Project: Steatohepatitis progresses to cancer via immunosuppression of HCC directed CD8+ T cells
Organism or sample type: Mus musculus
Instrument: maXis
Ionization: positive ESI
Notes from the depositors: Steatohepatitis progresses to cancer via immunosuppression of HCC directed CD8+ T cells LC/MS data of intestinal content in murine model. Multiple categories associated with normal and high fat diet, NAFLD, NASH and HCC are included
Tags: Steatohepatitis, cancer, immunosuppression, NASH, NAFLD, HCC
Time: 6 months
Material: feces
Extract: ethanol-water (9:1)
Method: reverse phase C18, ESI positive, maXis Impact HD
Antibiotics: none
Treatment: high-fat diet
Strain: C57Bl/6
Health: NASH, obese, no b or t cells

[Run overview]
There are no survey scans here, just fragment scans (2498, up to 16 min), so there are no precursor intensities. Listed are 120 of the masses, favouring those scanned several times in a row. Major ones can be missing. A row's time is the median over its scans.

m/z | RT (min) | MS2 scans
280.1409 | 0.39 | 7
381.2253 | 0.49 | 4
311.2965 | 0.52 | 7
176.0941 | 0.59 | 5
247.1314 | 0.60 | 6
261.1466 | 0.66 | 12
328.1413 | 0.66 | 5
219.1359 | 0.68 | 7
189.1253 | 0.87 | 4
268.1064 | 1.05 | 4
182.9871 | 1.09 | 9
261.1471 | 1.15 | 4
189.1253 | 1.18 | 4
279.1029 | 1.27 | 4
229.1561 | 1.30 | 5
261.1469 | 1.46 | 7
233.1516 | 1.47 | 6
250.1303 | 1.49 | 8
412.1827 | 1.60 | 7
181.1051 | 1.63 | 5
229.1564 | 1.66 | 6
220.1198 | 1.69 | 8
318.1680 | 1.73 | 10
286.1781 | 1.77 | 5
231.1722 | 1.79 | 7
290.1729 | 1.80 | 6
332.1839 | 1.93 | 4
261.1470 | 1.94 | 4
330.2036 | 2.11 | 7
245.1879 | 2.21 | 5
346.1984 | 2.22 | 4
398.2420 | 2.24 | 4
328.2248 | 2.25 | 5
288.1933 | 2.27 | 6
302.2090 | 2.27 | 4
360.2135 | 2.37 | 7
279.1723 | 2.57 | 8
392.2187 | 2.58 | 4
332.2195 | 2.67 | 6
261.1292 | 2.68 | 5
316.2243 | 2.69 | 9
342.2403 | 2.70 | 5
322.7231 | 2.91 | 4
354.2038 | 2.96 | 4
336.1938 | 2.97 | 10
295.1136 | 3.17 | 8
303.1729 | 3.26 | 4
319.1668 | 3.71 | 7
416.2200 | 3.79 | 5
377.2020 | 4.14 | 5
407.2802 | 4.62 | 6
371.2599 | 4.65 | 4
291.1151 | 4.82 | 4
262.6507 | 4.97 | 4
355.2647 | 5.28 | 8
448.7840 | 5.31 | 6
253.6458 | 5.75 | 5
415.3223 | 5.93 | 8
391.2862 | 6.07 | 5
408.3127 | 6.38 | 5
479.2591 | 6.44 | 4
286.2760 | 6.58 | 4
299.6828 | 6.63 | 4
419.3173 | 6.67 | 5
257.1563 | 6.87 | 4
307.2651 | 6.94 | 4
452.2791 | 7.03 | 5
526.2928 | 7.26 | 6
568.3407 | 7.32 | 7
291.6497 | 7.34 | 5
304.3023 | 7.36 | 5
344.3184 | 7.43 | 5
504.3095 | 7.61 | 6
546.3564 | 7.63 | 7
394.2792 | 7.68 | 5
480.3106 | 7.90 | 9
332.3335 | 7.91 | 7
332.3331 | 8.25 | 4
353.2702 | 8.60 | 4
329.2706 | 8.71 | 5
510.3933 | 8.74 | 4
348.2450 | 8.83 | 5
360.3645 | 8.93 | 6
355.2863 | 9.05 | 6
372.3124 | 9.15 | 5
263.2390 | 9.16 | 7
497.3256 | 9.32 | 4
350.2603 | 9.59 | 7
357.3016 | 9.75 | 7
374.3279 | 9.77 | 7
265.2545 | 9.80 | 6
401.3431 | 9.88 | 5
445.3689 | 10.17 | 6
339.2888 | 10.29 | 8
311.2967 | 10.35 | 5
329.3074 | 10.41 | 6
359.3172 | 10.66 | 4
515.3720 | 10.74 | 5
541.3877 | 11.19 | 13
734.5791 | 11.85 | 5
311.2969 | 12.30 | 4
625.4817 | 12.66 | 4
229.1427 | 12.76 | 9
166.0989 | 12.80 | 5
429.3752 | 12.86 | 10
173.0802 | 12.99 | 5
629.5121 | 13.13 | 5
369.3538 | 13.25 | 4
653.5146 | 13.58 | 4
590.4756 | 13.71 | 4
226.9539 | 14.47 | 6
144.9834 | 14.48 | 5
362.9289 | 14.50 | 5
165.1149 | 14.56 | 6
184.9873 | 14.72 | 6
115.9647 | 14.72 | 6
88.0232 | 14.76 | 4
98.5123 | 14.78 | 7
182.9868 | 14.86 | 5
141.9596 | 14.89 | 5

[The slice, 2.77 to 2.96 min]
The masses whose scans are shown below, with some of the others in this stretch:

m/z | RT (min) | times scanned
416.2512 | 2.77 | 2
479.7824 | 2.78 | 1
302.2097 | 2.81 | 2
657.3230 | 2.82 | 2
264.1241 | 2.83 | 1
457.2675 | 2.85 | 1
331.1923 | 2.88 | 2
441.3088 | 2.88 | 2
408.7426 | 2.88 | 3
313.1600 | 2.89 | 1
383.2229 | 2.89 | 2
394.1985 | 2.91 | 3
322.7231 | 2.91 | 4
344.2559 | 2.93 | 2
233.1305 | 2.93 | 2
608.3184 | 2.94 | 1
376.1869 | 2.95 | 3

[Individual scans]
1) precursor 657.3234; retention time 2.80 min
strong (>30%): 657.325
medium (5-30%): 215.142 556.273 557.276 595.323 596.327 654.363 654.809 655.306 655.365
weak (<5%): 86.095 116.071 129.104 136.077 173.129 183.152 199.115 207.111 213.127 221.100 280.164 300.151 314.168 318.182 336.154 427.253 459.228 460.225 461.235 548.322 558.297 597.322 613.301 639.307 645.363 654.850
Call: Tentative composition C30H46N6NaO9+. Another ion of the same compound would help confirm this. Confidence 0.63.
Peaks: 116.071 = C5H10NO2+ | 129.104 = C6H13N2O+ | 136.077 = C8H10NO+ | 173.129 = C8H17N2O2+ | 183.152 = C10H19N2O+ | 548.322 = C29H43N5NaO4+ | 595.323 = C29H44N6NaO6+ | 657.325 = precursor

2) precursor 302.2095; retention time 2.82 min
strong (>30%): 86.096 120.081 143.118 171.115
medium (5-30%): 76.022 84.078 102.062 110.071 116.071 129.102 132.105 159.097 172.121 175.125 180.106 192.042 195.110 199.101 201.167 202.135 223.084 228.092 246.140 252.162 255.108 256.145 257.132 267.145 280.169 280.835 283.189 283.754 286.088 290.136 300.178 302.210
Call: Likely formula C14H27N3O4 ([M+H]+, ion C14H28N3O4+). This scan alone may not settle the call. Confidence 0.93.
Structure candidates for C14H27N3O4 [M+H]+, most likely first: Gly-Leu-Ile, CCC(C)C(NC(=O)C(CC(C)C)NC(=O)CN)C(=O)O, p=6% | Gly-Leu-Leu, CC(C)CC(NC(=O)C(CC(C)C)NC(=O)CN)C(=O)O, p=5% | CC(C)CC(N)C(=O)NCC(=O)NC(CC(C)C)C(=O)O, p=4% | Gly-Ile-Leu, CCC(C)C(NC(=O)CN)C(=O)NC(CC(C)C)C(=O)O, p=4% | Gly-Ile-Ile, CCC(C)C(NC(=O)C(NC(=O)CN)C(C)CC)C(=O)O, p=4% | other, p=77%
Peaks: 86.096 = C5H12N+ | 110.071 = C5H8N3+ | 116.071 = C5H10NO2+ | 120.081 = C8H10N+ | 129.102 = C6H13N2O+ | 143.118 = C7H15N2O+ | 171.115 = C8H15N2O2+ | 175.125 = C11H15N2+ | 202.135 = C12H16N3+ | 302.210 = precursor

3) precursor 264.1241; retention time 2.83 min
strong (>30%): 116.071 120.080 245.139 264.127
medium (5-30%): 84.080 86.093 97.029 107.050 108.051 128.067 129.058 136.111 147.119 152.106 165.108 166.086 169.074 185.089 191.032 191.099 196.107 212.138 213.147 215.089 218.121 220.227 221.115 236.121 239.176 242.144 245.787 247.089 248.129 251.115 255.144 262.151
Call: Likely formula C14H17NO4 ([M+H]+, ion C14H18NO4+).

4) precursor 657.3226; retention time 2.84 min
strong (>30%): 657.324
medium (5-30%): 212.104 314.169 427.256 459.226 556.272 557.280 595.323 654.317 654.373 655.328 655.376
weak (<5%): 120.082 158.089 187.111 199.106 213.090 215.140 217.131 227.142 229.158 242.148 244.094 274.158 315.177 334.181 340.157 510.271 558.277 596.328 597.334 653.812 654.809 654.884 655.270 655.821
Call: Tentative composition C30H46N6NaO9+. Another ion of the same compound would help confirm this. Confidence 0.69.
Peaks: 120.082 = C8H10N+ | 187.111 = C11H16NaO+ | 595.323 = C29H44N6NaO6+ | 657.324 = precursor

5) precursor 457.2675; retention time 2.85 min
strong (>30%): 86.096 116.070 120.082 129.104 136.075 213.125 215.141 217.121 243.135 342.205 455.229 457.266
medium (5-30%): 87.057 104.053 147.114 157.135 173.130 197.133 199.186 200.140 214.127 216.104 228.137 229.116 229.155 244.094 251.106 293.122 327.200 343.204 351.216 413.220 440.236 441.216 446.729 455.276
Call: Likely formula C21H36N4O7 ([M+H]+, ion C21H37N4O7+). Confidence 0.89.
Peaks: 86.096 = C5H12N+ | 87.057 = C3H7N2O+ | 116.070 = C5H10NO2+ | 120.082 = C8H10N+ | 129.104 = C6H13N2O+ | 147.114 = C6H15N2O2+ | 157.135 = C8H17N2O+ | 173.130 = C8H17N2O2+ | 197.133 = C15H17+ | 200.140 = C9H18N3O2+ | 213.125 = C10H17N2O3+ | 215.141 = C10H19N2O3+ | 216.104 = C13H14NO2+ | 217.121 = C9H17N2O4+ | 228.137 = C10H18N3O3+ | 229.116 = C5H17N4O6+ | 229.155 = C11H21N2O3+ | 243.135 = C11H19N2O4+ | 244.094 = C9H14N3O5+ | 342.205 = C16H28N3O5+ | 343.204 = C20H27N2O3+ | 457.266 = precursor

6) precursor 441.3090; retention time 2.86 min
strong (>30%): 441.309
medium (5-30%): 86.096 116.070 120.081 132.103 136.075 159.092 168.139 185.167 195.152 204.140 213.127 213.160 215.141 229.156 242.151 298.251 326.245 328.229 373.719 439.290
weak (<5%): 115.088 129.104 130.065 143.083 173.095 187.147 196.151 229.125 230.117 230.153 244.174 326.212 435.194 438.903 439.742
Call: Likely formula C22H40N4O5 ([M+H]+, ion C22H41N4O5+). This scan alone may not settle the call. Confidence 0.88.
Peaks: 86.096 = C5H12N+ | 115.088 = C5H11N2O+ | 120.081 = C8H10N+ | 129.104 = C6H13N2O+ | 130.065 = C9H8N+ | 132.103 = C6H14NO2+ | 136.075 = C8H10NO+ | 143.083 = C6H11N2O2+ | 159.092 = C10H11N2+ | 168.139 = C10H18NO+ | 185.167 = C10H21N2O+ | 187.147 = C14H19+ | 195.152 = C11H19N2O+ | 204.140 = C13H18NO+ | 213.160 = C11H21N2O2+ | 215.141 = C10H19N2O3+ | 229.125 = C15H17O2+ | 229.156 = C11H21N2O3+ | 242.151 = C11H20N3O3+ | 298.251 = C16H32N3O2+ | 326.245 = C17H32N3O3+ | 328.229 = C21H30NO2+ | 441.309 = precursor

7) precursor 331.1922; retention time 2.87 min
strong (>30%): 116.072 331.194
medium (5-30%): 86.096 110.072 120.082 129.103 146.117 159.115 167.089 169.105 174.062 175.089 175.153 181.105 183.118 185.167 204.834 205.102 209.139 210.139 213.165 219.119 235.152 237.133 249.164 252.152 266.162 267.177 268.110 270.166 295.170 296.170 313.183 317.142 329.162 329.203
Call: Precursor loses H2O to 313.183, 2 H2O to 295.170, CH2O2 + H2O to 267.177. Low-mass fragments fit 120.082 C8H10N+, 116.072 C5H10NO2+, 86.096 C5H12N+. No confident formula. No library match.

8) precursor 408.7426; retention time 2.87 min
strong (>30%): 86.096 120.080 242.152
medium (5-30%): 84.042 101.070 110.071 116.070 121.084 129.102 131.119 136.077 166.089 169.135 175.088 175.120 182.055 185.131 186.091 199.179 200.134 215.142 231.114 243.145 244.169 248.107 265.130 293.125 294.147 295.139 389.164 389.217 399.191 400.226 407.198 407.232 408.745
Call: Low-mass fragments fit 116.070 C5H10NO2+, 101.070 C4H9N2O+, 86.096 C5H12N+. No confident formula. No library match.

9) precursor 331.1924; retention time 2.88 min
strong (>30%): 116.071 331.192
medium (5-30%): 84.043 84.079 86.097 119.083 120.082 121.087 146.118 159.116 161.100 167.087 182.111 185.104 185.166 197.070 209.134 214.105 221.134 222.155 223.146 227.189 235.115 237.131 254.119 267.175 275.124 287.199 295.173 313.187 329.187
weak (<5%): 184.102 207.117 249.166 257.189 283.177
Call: Precursor loses 2 H2O to 295.173, CH2O2 + H2O to 267.175. Low-mass fragments fit 120.082 C8H10N+, 116.071 C5H10NO2+, 86.097 C5H12N+. No confident formula. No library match.

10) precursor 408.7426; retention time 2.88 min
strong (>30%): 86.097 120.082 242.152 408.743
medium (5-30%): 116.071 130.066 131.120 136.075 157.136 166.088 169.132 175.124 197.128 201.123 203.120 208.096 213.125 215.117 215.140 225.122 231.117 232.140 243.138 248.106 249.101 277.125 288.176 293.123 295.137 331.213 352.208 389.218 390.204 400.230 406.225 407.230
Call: Low-mass fragments fit 130.066 C9H8N+, 120.082 C8H10N+, 116.071 C5H10NO2+, 86.097 C5H12N+. No confident formula. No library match.

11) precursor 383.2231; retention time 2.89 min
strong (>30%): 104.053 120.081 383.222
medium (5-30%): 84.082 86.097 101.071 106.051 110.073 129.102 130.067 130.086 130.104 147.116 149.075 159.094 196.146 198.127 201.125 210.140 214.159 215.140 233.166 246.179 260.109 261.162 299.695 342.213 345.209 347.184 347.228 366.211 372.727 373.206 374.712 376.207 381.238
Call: Low-mass fragments fit 130.067 C9H8N+, 101.071 C4H9N2O+, 86.097 C5H12N+, 84.082 C5H10N+. No confident formula. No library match.

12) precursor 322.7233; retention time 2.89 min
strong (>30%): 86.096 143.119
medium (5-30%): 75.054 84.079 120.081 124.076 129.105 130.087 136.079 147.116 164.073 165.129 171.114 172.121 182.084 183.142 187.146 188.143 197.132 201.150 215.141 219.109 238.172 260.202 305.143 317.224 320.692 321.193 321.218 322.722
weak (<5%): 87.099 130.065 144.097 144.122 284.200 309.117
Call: Low-mass fragments fit 86.096 C5H12N+. No confident formula. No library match.

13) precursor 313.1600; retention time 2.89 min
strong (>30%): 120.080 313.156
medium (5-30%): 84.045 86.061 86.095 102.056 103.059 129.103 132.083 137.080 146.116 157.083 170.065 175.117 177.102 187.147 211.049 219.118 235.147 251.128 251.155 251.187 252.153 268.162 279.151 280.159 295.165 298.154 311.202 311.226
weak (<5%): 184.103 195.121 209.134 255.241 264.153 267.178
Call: Low-mass fragments fit 102.056 C4H8NO2+, 86.095 C5H12N+, 86.061 C4H8NO+, 84.045 C4H6NO+. No confident formula. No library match.

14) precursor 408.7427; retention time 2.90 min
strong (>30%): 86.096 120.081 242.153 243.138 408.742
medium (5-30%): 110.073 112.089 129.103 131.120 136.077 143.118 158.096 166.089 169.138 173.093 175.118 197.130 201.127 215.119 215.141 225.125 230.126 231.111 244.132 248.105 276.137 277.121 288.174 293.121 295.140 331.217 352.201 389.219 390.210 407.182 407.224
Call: Low-mass fragments fit 131.120 C6H15N2O+, 120.081 C8H10N+, 86.096 C5H12N+. No confident formula. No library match.

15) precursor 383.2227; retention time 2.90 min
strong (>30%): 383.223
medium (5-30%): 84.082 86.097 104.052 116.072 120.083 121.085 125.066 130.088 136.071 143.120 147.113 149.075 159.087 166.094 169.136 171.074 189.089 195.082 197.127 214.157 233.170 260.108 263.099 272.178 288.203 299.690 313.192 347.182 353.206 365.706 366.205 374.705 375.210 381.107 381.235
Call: Low-mass fragments fit 169.136 C9H17N2O+, 143.120 C7H15N2O+, 116.072 C5H10NO2+, 86.097 C5H12N+, 84.082 C5H10N+. No confident formula. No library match.

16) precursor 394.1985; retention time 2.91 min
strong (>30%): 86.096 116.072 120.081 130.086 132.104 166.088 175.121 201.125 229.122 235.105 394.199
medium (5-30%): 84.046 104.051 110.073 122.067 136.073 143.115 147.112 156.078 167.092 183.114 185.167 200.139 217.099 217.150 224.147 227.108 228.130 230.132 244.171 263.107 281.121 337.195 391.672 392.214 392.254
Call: Likely formula C19H27N3O6 ([M+H]+, ion C19H28N3O6+). This scan alone may not settle the call. Confidence 0.86.
Structure candidates for C19H27N3O6 [M+H]+, most likely first: Ile-Asp-Phe, CCC(C)C(N)C(=O)NC(CC(=O)O)C(=O)NC(Cc1ccccc1)C(=O)O, p=5% | Leu-Asp-Phe, CC(C)CC(N)C(=O)NC(CC(=O)O)C(=O)NC(Cc1ccccc1)C(=O)O, p=5% | other, p=90%
Peaks: 84.046 = C4H6NO+ | 86.096 = C5H12N+ | 104.051 = C7H6N+ | 116.072 = C5H10NO2+ | 120.081 = C8H10N+ | 130.086 = C6H12NO2+ | 132.104 = C6H14NO2+ | 136.073 = C3H10N3O3+ | 147.112 = C6H15N2O2+ | 156.078 = C6H10N3O2+ | 166.088 = C9H12NO2+ | 183.114 = C9H15N2O2+ | 185.167 = C10H21N2O+ | 200.139 = C9H18N3O2+ | 201.125 = C9H17N2O3+ | 217.099 = C12H13N2O2+ | 227.108 = C15H15O2+ | 244.171 = C16H22NO+ | 281.121 = C18H17O3+ | 394.199 = precursor

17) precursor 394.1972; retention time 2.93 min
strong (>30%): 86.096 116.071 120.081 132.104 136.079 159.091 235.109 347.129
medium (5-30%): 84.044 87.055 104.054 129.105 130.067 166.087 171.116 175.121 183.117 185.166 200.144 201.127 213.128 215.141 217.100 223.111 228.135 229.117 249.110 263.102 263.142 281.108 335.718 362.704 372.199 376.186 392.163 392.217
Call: Precursor loses H2O to 376.186. Low-mass fragments fit 132.104 C6H14NO2+, 116.071 C5H10NO2+, 87.055 C3H7N2O+, 86.096 C5H12N+. No confident formula. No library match.

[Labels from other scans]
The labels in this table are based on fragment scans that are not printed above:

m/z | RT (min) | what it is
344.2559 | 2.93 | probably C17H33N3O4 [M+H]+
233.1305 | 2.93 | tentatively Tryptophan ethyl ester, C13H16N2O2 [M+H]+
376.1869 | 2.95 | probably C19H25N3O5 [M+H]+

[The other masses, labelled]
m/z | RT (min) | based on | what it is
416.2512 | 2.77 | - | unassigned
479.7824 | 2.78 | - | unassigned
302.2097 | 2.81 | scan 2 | probably C14H27N3O4 [M+H]+
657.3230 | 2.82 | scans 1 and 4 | tentatively C30H46N6NaO9+
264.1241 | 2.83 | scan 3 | probably C14H17NO4 [M+H]+
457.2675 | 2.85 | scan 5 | probably C21H36N4O7 [M+H]+
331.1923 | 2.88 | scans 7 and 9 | unassigned
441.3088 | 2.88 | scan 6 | probably C22H40N4O5 [M+H]+
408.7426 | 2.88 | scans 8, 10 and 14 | unassigned
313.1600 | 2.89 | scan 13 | unassigned
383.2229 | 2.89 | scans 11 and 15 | unassigned
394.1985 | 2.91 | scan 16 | probably C19H27N3O6 [M+H]+
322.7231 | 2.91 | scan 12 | unassigned
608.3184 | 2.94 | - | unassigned